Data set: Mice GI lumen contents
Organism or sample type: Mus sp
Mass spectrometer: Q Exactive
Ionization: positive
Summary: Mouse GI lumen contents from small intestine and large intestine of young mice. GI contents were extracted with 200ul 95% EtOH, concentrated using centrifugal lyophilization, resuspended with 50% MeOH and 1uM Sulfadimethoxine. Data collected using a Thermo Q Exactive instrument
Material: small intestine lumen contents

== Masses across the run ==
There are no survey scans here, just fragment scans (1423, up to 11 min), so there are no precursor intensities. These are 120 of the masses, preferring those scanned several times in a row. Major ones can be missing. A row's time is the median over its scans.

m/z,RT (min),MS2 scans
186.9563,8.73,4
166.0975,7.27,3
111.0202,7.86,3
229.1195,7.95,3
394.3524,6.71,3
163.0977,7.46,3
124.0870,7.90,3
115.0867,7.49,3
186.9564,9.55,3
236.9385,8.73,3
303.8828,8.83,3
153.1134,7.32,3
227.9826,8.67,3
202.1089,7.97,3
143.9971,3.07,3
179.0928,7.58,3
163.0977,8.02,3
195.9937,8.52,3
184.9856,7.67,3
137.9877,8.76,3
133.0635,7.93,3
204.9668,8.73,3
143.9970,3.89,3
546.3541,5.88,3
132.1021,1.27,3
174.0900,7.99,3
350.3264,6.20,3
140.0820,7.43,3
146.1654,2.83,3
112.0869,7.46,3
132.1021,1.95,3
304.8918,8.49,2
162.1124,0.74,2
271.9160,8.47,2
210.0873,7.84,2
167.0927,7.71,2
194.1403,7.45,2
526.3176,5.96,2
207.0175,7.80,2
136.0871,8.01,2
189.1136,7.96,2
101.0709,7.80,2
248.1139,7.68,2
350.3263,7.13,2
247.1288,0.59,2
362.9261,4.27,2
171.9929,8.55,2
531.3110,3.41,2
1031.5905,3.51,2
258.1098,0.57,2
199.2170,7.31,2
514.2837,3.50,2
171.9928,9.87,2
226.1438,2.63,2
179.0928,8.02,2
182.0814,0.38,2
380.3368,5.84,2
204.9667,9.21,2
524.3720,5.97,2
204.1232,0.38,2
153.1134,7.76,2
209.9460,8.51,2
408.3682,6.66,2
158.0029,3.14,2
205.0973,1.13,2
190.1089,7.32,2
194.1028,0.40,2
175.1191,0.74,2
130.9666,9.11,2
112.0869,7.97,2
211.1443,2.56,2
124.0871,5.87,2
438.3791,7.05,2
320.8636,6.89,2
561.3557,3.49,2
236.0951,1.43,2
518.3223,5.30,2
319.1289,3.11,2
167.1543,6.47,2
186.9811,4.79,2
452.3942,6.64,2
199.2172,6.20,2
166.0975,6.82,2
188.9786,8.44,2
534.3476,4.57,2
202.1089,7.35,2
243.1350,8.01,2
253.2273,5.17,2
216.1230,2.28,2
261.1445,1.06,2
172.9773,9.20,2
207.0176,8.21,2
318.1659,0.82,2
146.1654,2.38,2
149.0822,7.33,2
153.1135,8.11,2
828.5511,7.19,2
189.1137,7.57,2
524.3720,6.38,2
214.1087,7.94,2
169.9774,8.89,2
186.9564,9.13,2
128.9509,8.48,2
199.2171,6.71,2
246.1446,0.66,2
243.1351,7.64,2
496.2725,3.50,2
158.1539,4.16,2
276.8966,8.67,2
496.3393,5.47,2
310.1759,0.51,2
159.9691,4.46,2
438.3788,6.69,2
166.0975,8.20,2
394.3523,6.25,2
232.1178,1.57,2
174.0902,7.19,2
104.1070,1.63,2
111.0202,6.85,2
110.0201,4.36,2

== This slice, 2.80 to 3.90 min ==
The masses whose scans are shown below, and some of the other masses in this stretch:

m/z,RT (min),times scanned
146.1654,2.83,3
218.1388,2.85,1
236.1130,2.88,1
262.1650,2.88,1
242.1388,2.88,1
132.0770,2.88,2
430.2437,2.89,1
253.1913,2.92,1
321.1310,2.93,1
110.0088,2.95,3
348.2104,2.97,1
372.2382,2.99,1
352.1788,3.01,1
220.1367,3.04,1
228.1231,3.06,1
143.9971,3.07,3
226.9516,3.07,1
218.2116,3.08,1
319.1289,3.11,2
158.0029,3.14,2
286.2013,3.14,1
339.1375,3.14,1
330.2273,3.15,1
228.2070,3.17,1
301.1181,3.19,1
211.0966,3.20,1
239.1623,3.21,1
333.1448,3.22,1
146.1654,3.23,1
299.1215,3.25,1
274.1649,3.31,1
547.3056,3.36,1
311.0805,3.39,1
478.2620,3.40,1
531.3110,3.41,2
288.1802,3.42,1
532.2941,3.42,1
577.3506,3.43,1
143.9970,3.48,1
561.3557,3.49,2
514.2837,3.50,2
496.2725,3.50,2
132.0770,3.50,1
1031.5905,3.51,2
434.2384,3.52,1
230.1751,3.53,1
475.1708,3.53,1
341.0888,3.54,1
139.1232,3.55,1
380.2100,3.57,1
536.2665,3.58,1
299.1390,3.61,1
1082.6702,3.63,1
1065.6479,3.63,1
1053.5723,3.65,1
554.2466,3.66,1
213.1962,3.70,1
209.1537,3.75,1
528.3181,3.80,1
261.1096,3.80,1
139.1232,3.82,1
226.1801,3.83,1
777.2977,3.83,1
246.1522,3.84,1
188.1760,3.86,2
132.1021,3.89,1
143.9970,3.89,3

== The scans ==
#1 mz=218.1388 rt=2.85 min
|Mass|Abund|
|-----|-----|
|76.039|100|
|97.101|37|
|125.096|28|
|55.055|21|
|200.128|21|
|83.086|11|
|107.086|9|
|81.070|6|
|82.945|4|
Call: Level 3: related to the [M+H]+ ion of 3-hydroxynonanoyl glycine, CCCCCCC(O)CC(=O)NCC(=O)O, with -CH2 (-14.0157 Da). Ion C10H20NO4+, neutral C10H19NO4. Likely change: one CH2 fewer (demethylated form or lower homolog). The formula is firmer than the structure.
Fragment ions: 200.128 = C10H18NO3+ loss of H2O | 125.096 = C8H13O+ loss of C2H7NO3 | 107.086 = C8H11+ | 97.101 = C7H13+ | 83.086 = C6H11+ | 81.070 = C6H9+ | 76.039 = C2H6NO2+ | 55.055 = C4H7+

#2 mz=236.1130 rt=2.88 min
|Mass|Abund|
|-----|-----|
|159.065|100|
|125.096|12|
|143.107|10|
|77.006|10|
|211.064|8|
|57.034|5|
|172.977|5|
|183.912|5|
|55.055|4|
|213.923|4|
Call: Composition C9H18NO6+; not identified further. (p = 0.92).
Chance of each structure for C9H14O6 [M+NH4]+: triacetin, CC(=O)OCC(COC(C)=O)OC(C)=O: 0.34 | something else: 0.66
Fragment ions: 159.065 = C7H11O4+ loss of C2H7NO2 | 143.107 = C8H15O2+ loss of CH3NO4 | 125.096 = C8H13O+ | 57.034 = C3H5O+ | 55.055 = C4H7+

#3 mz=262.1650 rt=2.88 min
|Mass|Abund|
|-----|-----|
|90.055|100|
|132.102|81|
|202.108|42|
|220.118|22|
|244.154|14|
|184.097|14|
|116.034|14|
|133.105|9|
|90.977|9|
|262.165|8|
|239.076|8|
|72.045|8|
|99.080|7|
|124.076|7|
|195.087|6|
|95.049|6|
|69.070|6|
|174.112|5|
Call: [M+H]+ of C12H23NO5; best candidate, uncertain: CC(C)OC(=O)CCNC(=O)C(O)C(C)(C)CO. (p = 0.52).
Chance of each structure for C12H23NO5 [M+H]+: CC(C)OC(=O)CCNC(=O)C(O)C(C)(C)CO: 0.52 | CCCOC(=O)CCNC(=O)C(O)C(C)(C)CO: 0.05 | something else: 0.43
Fragment ions: 262.165 = C12H24NO5+ precursor | 244.154 = C12H22NO4+ loss of H2O | 220.118 = C9H18NO5+ loss of C3H6 | 202.108 = C9H16NO4+ loss of C3H8O | 184.097 = C9H14NO3+ | 174.112 = C8H16NO3+ loss of C4H8O2 | 132.102 = C6H14NO2+ | 124.076 = C7H10NO+ | 116.034 = C4H6NO3+ | 99.080 = C6H11O+ | 95.049 = C6H7O+ | 90.055 = C3H8NO2+ | 72.045 = C3H6NO+ | 69.070 = C5H9+

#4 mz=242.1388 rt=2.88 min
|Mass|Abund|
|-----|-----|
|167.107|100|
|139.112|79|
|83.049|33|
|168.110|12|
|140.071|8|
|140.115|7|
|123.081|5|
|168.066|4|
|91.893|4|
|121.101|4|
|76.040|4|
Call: Composition C12H20NO4+; not identified further. (p = 1.00).
Fragment ions: 168.066 = C8H10NO3+ loss of C4H10O | 167.107 = C10H15O2+ loss of C2H5NO2 | 140.071 = C7H10NO2+ | 139.112 = C9H15O+ | 123.081 = C8H11O+ | 121.101 = C9H13+ | 83.049 = C5H7O+ | 76.040 = C2H6NO2+

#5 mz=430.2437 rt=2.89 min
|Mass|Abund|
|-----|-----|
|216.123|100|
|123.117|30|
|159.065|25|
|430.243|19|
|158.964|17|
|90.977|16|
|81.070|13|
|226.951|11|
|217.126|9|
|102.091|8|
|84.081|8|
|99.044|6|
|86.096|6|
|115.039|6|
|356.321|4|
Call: Likely COC(=O)CCC(=O)OCCN1C(C)(C)CC(OC(=O)CCC(=O)OC)CC1(C)C (C21H35NO8, [M+H]+). (p = 0.75).
Chance of each structure for C21H35NO8 [M+H]+: COC(=O)CCC(=O)OCCN1C(C)(C)CC(OC(=O)CCC(=O)OC)CC1(C)C: 0.75 | something else: 0.25
Fragment ions: 430.243 = C21H36NO8+ precursor | 216.123 = C10H18NO4+ | 159.065 = C7H11O4+ (*CCOC(=O)CCC(=O)OC) | 123.117 = C9H15+ | 115.039 = C5H7O3+ (*C(=O)CCC(=O)OC) | 102.091 = C5H12NO+ | 99.044 = C5H7O2+ | 86.096 = C5H12N+ | 84.081 = C5H10N+ tetrahydropyridinium (piperidine type) | 81.070 = C6H9+

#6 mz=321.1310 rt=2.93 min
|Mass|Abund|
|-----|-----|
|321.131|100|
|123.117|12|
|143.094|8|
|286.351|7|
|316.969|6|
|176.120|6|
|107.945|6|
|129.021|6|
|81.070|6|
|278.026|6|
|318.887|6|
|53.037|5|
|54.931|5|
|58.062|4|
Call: Composition C15H22NaO6+; not identified further. Another ion of the same compound would help confirm this.

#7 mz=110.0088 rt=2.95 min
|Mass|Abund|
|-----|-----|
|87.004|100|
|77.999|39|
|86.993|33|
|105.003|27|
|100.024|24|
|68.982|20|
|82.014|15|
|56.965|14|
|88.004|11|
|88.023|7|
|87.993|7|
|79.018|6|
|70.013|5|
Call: Likely magnesium adduct ion: MgC3H4NO2+. (p = 0.96)

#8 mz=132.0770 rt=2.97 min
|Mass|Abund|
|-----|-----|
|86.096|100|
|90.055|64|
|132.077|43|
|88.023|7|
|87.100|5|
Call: Composition C4H10N3O2+; not identified further.

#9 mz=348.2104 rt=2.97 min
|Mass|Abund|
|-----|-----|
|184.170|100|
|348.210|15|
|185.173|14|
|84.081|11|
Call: Formula candidates: C19H30N3OS+, score 0.82. If right, neutral C19H29N3OS, [M+H]+. Under C19H30N3OS+: fragments: 184.170 C11H22NO+, 84.081 C5H10N+. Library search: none.

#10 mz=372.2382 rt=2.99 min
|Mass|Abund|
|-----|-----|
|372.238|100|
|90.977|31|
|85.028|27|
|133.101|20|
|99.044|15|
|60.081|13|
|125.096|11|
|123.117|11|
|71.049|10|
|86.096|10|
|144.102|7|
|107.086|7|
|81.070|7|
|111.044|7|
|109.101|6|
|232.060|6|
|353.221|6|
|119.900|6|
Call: acylcarnitine; CAR 12:2;O2; C19H33NO6; [M+H]+. Only the carbons, unsaturation and extra oxygens of the chain are known.
Fragment ions: 372.238 = C19H34NO6+ precursor | 144.102 = C7H14NO2+ | 133.101 = C10H13+ | 125.096 = C8H13O+ | 123.117 = C9H15+ | 111.044 = C6H7O2+ | 109.101 = C8H13+ | 107.086 = C8H11+ | 99.044 = C5H7O2+ | 86.096 = C5H12N+ | 85.028 = C4H5O2+ | 81.070 = C6H9+ | 71.049 = C4H7O+ | 60.081 = C3H10N+

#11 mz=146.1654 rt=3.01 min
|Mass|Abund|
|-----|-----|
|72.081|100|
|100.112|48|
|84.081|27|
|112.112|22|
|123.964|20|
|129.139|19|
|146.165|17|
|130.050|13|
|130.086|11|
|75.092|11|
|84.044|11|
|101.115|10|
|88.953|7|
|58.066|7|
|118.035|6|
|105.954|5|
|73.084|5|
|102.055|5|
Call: C7H19N3, seen as [M+H]+; assigned to spermidine, NCCCCNCCCN. (p = 0.95).
Chance of each structure for C7H19N3 [M+H]+: spermidine, NCCCCNCCCN: 0.95 | something else: 0.05
Fragment ions: 146.165 = C7H20N3+ precursor | 129.139 = C7H17N2+ loss of NH3 | 100.112 = C6H14N+ loss of CH6N2 | 75.092 = C3H11N2+ loss of C4H9N | 72.081 = C4H10N+ (*CCCCN) | 58.066 = C3H8N+ loss of C4H12N2

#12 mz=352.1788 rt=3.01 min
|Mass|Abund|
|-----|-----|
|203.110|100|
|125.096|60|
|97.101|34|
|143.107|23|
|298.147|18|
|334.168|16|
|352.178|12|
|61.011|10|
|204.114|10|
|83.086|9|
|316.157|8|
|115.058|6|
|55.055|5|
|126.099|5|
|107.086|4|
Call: Neutral losses: H2O to 334.168, 3 H2O to 298.147. Formula candidates: C15H30NO6S+, score 0.90. If right, neutral C15H29NO6S, [M+H]+. Under C15H30NO6S+: fragment formulas: 334.168 C15H28NO5S+, 316.157 C15H26NO4S+, 298.147 C15H24NO3S+, 203.110 C10H19O2S+, 143.107 C8H15O2+, 125.096 C8H13O+, 115.058 C6H11S+, 107.086 C8H11+, 97.101 C7H13+, 83.086 C6H11+, 61.011 C2H5S+, 55.055 C4H7+. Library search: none.

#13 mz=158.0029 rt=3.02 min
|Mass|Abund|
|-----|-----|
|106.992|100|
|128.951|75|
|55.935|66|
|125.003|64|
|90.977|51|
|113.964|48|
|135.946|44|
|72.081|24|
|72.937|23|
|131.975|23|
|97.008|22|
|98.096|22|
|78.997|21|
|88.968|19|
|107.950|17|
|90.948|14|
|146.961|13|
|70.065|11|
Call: No formula scored well. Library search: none.

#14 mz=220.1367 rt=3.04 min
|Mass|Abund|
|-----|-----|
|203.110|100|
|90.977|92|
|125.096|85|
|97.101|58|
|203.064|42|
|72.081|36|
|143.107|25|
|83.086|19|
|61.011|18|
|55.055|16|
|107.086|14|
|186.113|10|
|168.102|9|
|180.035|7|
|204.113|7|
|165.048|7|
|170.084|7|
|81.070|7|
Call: Composition C10H22NO2S+; not identified further. (p = 0.96).
Fragment ions: 203.110 = C10H19O2S+ loss of NH3 | 143.107 = C8H15O2+ loss of C2H7NS | 125.096 = C8H13O+ | 107.086 = C8H11+ | 97.101 = C7H13+ | 83.086 = C6H11+ | 81.070 = C6H9+ | 72.081 = C4H10N+ | 61.011 = C2H5S+ | 55.055 = C4H7+

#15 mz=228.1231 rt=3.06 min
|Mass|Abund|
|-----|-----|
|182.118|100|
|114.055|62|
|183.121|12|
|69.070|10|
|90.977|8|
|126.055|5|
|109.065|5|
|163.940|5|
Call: Likely formula C11H17NO4 ([M+H]+, ion C11H18NO4+). (p = 0.95).
Chance of each structure for C11H17NO4 [M+H]+: 2-(2,6-dioxopiperidin-1-yl)-4-methylpentanoic acid, CC(C)CC(C(=O)O)N1C(=O)CCCC1=O: 0.14 | 2-(2,6-dioxopiperidin-1-yl)-3-methylpentanoic acid, CCC(C)C(C(=O)O)N1C(=O)CCCC1=O: 0.14 | 2-(2,6-dioxopiperidin-1-yl)hexanoic acid, CCCCC(C(=O)O)N1C(=O)CCCC1=O: 0.08 | something else: 0.64
Fragment ions: 182.118 = C10H16NO2+ loss of CH2O2 | 126.055 = C6H8NO2+ | 114.055 = C5H8NO2+ | 109.065 = C7H9O+ | 69.070 = C5H9+

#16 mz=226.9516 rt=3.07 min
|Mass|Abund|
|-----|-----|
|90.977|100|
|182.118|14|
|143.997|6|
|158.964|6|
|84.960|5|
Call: Reads as salt cluster ion. (p = 0.97)

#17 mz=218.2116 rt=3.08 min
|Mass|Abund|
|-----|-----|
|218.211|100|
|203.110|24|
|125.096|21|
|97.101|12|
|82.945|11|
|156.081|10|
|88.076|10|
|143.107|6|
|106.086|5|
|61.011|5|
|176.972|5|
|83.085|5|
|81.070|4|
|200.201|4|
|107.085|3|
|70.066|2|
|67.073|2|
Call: Tentative composition C12H28NO2+.

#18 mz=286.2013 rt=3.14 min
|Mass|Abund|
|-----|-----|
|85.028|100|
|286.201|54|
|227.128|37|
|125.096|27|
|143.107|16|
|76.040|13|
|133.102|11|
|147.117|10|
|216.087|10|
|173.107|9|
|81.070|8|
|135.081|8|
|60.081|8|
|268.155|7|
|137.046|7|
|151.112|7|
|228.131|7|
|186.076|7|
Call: Level 3: CAR 8:1 | C15H27NO4 | [M+H]+. Double-bond position and branching are not determined.
Fragment ions: 286.201 = C15H28NO4+ precursor | 227.128 = C12H19O4+ loss of C3H9N | 186.076 = C8H12NO4+ | 151.112 = C10H15O+ | 147.117 = C11H15+ | 143.107 = C8H15O2+ | 135.081 = C9H11O+ | 133.102 = C10H13+ | 125.096 = C8H13O+ | 85.028 = C4H5O2+ | 81.070 = C6H9+ | 76.040 = C2H6NO2+ | 60.081 = C3H10N+

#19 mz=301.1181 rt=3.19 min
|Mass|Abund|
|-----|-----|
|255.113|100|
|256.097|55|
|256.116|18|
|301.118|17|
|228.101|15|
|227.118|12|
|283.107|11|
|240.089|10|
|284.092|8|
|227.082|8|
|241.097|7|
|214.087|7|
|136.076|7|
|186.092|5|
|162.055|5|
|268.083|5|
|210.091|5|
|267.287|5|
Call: Tentative composition C16H17N2O4+. This scan alone may not settle the call. (p = 0.75).
Fragment ions: 301.118 = C16H17N2O4+ precursor | 284.092 = C16H14NO4+ loss of NH3 | 283.107 = C16H15N2O3+ loss of H2O | 256.097 = C15H14NO3+ loss of CH3NO | 255.113 = C15H15N2O2+ loss of CH2O2 | 241.097 = C14H13N2O2+ loss of C2H4O2 | 228.101 = C14H14NO2+ loss of C2H3NO2 | 227.118 = C14H15N2O+ loss of C2H2O3 | 227.082 = C13H11N2O2+ loss of C3H6O2 | 214.087 = C13H12NO2+ loss of C3H5NO2 | 210.091 = C14H12NO+ loss of C2H5NO3 | 186.092 = C12H12NO+ | 162.055 = C9H8NO2+ | 136.076 = C8H10NO+

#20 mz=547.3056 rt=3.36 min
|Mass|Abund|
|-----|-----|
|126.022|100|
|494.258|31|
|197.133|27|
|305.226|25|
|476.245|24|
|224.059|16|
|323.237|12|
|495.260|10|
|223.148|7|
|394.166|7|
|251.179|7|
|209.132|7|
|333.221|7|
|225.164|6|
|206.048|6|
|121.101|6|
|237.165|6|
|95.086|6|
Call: Tentative composition C26H47N2O8S+. This scan alone may not settle the call. (p = 0.76).
Fragment ions: 494.258 = C26H40NO6S+ loss of 2 H2O + NH3 | 476.245 = C26H38NO5S+ | 237.165 = C18H21+ | 225.164 = C17H21+ | 224.059 = C7H14NO5S+ | 206.048 = C7H12NO4S+ | 197.133 = C15H17+ | 126.022 = C2H8NO3S+ | 121.101 = C9H13+ | 95.086 = C7H11+

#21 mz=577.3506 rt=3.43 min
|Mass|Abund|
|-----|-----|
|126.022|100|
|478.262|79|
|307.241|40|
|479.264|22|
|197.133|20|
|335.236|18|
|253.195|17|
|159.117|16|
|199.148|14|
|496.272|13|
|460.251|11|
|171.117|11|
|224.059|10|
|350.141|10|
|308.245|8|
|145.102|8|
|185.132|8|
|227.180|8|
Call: Likely formula C28H49NO8S ([M+NH4]+, ion C28H53N2O8S+). (p = 0.87). Likely class: Steroids and steroid derivatives.
Fragment ions: 496.272 = C26H42NO6S+ | 478.262 = C26H40NO5S+ | 460.251 = C26H38NO4S+ | 335.236 = C16H35N2O3S+ | 253.195 = C19H25+ | 227.180 = C17H23+ | 224.059 = C7H14NO5S+ | 199.148 = C15H19+ | 197.133 = C15H17+ | 185.132 = C14H17+ | 171.117 = C13H15+ | 159.117 = C12H15+ | 145.102 = C11H13+ | 126.022 = C2H8NO3S+

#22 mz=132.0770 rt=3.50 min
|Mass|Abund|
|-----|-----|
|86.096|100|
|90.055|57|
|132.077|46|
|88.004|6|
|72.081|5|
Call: Composition C4H10N3O2+; not identified further.

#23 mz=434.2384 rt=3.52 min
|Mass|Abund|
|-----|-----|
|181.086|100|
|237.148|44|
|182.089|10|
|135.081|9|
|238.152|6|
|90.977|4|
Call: Likely formula C20H32O9 ([M+NH4]+, ion C20H36NO9+). (p = 0.73).
Fragment ions: 237.148 = C14H21O3+ | 181.086 = C10H13O3+ | 135.081 = C9H11O+

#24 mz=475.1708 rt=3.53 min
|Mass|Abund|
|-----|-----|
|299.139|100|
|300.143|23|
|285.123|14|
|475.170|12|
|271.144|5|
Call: Neutral losses: C6H8O6 to 299.139. Formula candidates: C23H27N2O9+, score 0.79. If right, neutral C23H26N2O9, [M+H]+. Under C23H27N2O9+: fragment formulas: 299.139 C17H19N2O3+, 285.123 C16H17N2O3+, 271.144 C16H19N2O2+. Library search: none.

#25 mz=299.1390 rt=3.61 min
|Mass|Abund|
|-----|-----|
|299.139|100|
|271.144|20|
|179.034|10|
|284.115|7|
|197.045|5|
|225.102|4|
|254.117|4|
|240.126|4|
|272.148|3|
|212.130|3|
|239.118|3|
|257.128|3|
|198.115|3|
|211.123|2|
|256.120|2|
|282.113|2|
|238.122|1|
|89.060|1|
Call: Likely formula C17H18N2O3 ([M+H]+, ion C17H19N2O3+). (p = 0.82).
Fragment ions: 299.139 = C17H19N2O3+ precursor | 284.115 = C16H16N2O3+• | 282.113 = C17H16NO3+ loss of NH3 | 271.144 = C16H19N2O2+ loss of CO | 257.128 = C15H17N2O2+ loss of C2H2O | 254.117 = C16H16NO2+ loss of CH3NO | 240.126 = C15H16N2O+• | 239.118 = C15H15N2O+ loss of C2H4O2 | 238.122 = C16H16NO+ loss of CH3NO2 | 225.102 = C14H13N2O+ loss of C3H6O2 | 212.130 = C14H16N2+• | 211.123 = C14H15N2+ loss of C3H4O3 | 198.115 = C13H14N2+•

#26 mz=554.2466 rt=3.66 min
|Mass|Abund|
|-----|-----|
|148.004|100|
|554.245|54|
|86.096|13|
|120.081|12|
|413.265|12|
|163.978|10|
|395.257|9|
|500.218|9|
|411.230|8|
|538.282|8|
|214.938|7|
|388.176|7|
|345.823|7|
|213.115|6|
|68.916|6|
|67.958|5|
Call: By mass alone: 120.081 C8H10N+, 86.096 C5H12N+. No formula scored well. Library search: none.

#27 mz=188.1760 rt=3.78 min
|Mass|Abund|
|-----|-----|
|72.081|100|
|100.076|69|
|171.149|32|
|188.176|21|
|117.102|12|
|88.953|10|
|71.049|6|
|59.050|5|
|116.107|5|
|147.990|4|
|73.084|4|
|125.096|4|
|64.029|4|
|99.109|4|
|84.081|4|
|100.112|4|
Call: [M+H]+ of C9H21N3O; best candidate, uncertain: N1-Acetylspermidine, CC(=O)NCCCNCCCCN. (p = 0.69).
Chance of each structure for C9H21N3O [M+H]+: N1-Acetylspermidine, CC(=O)NCCCNCCCCN: 0.69 | something else: 0.31
Fragment ions: 188.176 = C9H22N3O+ precursor | 171.149 = C9H19N2O+ loss of NH3 | 117.102 = C5H13N2O+ loss of C4H9N | 116.107 = C6H14NO+ loss of C3H8N2 | 100.112 = C6H14N+ loss of C3H8N2O | 100.076 = C5H10NO+ loss of C4H12N2 | 84.081 = C5H10N+ | 72.081 = C4H10N+ | 71.049 = C4H7O+ | 59.050 = C3H7O+

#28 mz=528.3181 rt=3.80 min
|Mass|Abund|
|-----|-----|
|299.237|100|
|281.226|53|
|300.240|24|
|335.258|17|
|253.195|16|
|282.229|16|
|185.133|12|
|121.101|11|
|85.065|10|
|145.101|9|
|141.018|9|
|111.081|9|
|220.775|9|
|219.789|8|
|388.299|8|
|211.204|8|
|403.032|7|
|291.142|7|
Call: Likely formula C27H42O9 ([M+NH4]+, ion C27H46NO9+). (p = 0.90).
Fragment ions: 335.258 = C21H35O3+ | 299.237 = C21H31O+ | 281.226 = C21H29+ | 253.195 = C19H25+ | 185.133 = C14H17+ | 145.101 = C11H13+ | 141.018 = C6H5O4+ | 121.101 = C9H13+ | 111.081 = C7H11O+ | 85.065 = C5H9O+

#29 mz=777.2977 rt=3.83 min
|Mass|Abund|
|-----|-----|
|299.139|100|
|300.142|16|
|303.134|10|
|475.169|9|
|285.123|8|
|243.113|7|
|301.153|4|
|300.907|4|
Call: Likely formula C39H44N4O13 ([M+H]+, ion C39H45N4O13+). (p = 0.76).
Fragment ions: 303.134 = C16H19N2O4+ | 299.139 = C17H19N2O3+ | 285.123 = C16H17N2O3+ | 243.113 = C14H15N2O2+

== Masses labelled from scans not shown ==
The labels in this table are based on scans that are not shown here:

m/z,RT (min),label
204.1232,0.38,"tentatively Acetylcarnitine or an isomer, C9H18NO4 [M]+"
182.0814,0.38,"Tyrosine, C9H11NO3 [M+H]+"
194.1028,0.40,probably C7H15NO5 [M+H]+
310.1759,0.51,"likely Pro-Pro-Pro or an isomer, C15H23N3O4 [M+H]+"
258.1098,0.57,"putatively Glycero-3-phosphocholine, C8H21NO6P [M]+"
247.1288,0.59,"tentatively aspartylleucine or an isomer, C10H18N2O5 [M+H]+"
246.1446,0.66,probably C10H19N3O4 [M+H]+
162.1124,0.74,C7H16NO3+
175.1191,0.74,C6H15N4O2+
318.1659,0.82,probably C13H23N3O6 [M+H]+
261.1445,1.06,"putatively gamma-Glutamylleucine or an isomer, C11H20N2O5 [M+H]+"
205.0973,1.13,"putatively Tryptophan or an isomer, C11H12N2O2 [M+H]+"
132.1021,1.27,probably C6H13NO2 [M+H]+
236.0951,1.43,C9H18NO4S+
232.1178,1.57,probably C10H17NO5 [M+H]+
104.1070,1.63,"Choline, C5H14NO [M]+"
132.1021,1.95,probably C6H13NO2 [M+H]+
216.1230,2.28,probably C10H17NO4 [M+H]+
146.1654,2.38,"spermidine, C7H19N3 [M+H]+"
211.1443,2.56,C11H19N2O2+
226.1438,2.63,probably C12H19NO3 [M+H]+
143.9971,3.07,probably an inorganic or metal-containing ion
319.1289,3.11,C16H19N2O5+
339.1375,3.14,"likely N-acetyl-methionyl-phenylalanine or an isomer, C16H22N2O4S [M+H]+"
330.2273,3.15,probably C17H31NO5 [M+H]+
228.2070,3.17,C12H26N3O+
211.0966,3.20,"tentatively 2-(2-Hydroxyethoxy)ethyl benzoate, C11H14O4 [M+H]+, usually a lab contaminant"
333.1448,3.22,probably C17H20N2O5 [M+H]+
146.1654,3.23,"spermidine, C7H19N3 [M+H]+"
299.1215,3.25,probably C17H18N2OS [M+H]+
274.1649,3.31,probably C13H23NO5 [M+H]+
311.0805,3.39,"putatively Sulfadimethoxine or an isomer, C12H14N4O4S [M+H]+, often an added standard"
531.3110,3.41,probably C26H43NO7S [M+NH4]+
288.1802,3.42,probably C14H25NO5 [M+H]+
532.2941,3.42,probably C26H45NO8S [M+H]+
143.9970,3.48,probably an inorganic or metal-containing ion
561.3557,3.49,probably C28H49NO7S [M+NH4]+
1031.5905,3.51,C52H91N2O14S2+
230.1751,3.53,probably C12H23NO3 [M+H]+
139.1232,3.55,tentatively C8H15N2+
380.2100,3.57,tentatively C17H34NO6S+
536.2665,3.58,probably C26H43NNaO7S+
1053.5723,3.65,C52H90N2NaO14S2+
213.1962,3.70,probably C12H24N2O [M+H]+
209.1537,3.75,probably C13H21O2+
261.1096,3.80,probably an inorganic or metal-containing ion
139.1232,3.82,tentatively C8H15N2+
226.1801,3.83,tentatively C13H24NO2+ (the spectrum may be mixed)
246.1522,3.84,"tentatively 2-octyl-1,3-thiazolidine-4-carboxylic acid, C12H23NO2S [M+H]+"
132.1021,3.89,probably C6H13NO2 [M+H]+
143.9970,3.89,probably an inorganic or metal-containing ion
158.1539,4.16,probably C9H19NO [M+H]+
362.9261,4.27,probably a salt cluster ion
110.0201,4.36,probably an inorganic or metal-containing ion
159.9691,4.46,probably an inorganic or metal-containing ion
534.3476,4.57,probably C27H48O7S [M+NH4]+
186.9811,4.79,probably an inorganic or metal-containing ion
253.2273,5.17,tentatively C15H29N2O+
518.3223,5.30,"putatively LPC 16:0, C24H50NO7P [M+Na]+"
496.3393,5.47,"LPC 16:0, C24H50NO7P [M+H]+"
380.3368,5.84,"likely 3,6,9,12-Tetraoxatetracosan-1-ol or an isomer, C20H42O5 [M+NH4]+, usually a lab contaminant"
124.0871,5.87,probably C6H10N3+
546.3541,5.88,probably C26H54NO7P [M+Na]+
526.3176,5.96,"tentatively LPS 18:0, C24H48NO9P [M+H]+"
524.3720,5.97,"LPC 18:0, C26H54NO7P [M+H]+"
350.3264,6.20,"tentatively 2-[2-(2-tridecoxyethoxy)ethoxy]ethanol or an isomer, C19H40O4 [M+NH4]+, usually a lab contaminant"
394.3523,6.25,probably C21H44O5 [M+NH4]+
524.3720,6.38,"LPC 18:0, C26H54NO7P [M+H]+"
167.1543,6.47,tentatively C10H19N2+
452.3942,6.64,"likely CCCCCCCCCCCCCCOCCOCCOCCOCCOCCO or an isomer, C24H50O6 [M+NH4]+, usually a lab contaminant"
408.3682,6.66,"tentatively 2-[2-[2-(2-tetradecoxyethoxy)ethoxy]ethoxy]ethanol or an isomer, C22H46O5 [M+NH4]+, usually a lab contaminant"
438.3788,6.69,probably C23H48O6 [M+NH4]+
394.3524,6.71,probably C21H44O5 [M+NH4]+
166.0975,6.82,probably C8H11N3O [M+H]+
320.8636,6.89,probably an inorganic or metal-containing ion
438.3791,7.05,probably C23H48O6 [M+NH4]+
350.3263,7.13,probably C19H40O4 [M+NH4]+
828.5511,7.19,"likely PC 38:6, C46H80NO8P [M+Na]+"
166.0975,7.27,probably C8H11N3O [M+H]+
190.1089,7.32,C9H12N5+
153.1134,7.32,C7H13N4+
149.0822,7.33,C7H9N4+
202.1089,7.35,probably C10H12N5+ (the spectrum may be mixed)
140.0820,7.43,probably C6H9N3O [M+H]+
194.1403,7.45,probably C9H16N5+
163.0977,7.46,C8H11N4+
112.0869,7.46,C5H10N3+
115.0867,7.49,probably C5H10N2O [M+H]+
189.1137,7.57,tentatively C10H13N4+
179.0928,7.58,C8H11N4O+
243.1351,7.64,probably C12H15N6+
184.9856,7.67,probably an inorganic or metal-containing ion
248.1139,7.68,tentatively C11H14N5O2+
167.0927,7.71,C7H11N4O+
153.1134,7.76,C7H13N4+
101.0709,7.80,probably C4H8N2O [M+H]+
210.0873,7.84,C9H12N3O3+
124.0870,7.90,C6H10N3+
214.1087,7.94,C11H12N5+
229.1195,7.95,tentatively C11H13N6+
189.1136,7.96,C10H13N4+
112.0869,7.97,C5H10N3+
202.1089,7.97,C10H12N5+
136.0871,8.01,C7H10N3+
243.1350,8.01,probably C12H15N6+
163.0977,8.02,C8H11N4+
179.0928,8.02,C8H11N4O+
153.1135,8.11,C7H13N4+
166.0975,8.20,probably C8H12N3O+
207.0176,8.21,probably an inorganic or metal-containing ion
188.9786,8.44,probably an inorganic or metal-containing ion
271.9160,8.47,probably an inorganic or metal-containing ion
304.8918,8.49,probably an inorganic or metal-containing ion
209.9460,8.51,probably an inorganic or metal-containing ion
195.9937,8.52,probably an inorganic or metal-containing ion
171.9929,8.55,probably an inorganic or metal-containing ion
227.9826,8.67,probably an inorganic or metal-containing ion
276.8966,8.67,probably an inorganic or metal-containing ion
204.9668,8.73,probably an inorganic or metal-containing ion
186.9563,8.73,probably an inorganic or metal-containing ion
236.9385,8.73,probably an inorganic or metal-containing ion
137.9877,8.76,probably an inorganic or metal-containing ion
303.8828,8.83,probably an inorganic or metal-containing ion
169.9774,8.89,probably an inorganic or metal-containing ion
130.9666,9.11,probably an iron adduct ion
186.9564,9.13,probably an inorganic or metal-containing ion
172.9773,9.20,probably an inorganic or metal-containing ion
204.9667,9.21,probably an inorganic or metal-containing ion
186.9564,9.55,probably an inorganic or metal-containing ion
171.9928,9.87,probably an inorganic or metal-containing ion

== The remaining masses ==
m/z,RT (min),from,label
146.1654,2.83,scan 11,"spermidine, C7H19N3 [M+H]+"
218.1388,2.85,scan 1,probably C10H19NO4 [M+H]+
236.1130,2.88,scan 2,C9H18NO6+
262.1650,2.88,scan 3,"tentatively CC(C)OC(=O)CCNC(=O)C(O)C(C)(C)CO, C12H23NO5 [M+H]+"
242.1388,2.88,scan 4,C12H20NO4+
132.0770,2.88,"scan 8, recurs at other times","probably C4H10N3O2+ (perhaps background, or a peak's tail)"
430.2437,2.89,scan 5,"likely COC(=O)CCC(=O)OCCN1C(C)(C)CC(OC(=O)CCC(=O)OC)CC1(C)C, C21H35NO8 [M+H]+, usually a lab contaminant"
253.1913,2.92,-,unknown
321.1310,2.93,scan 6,probably C15H22NaO6+
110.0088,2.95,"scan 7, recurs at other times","probably a magnesium adduct ion (perhaps background, or a peak's tail)"
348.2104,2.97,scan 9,unknown
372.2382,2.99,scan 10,"CAR 12:2;O2, C19H33NO6 [M+H]+"
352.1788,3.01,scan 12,unknown
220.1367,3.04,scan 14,C10H22NO2S+
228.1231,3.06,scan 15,probably C11H17NO4 [M+H]+
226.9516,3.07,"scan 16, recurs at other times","probably a salt cluster ion (perhaps background, or a peak's tail)"
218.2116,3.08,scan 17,tentatively C12H28NO2+
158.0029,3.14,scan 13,unknown
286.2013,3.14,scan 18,"CAR 8:1, C15H27NO4 [M+H]+"
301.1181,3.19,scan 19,tentatively C16H17N2O4+
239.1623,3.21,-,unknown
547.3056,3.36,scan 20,tentatively C26H47N2O8S+
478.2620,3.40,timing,probably [M+H-2H2O]+ of the molecule that gives 531.3110 (C26H43NO7S)
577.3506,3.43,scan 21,probably C28H49NO8S [M+NH4]+
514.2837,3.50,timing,probably [M+H-H2O]+ of the molecule that gives 532.2941 (C26H45NO8S)
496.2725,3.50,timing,probably [M+H-2H2O]+ of the molecule that gives 532.2941 (C26H45NO8S)
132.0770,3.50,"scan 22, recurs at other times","probably C4H10N3O2+ (perhaps background, or a peak's tail)"
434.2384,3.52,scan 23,probably C20H32O9 [M+NH4]+
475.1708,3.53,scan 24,unknown
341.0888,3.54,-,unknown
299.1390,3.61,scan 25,probably C17H18N2O3 [M+H]+
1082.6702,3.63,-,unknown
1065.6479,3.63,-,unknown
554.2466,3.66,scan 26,unknown
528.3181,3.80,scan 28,probably C27H42O9 [M+NH4]+
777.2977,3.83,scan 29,probably C39H44N4O13 [M+H]+
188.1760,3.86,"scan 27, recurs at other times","tentatively N1-Acetylspermidine, C9H21N3O [M+H]+ (perhaps background, or a peak's tail)"
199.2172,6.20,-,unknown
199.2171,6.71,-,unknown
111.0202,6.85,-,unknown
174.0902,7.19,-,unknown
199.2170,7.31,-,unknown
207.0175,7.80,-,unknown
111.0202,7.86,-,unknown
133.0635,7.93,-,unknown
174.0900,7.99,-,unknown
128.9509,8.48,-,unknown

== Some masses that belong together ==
- At 3.41 min, 2 masses probably come from one molecule, C26H43NO7S: 531.3110 [M+NH4]+ and 478.2620 [M+H-2H2O]+.
- At 3.42 min, 3 masses probably come from one molecule, C26H45NO8S: 532.2941 [M+H]+, 514.2837 [M+H-H2O]+ and 496.2725 [M+H-2H2O]+.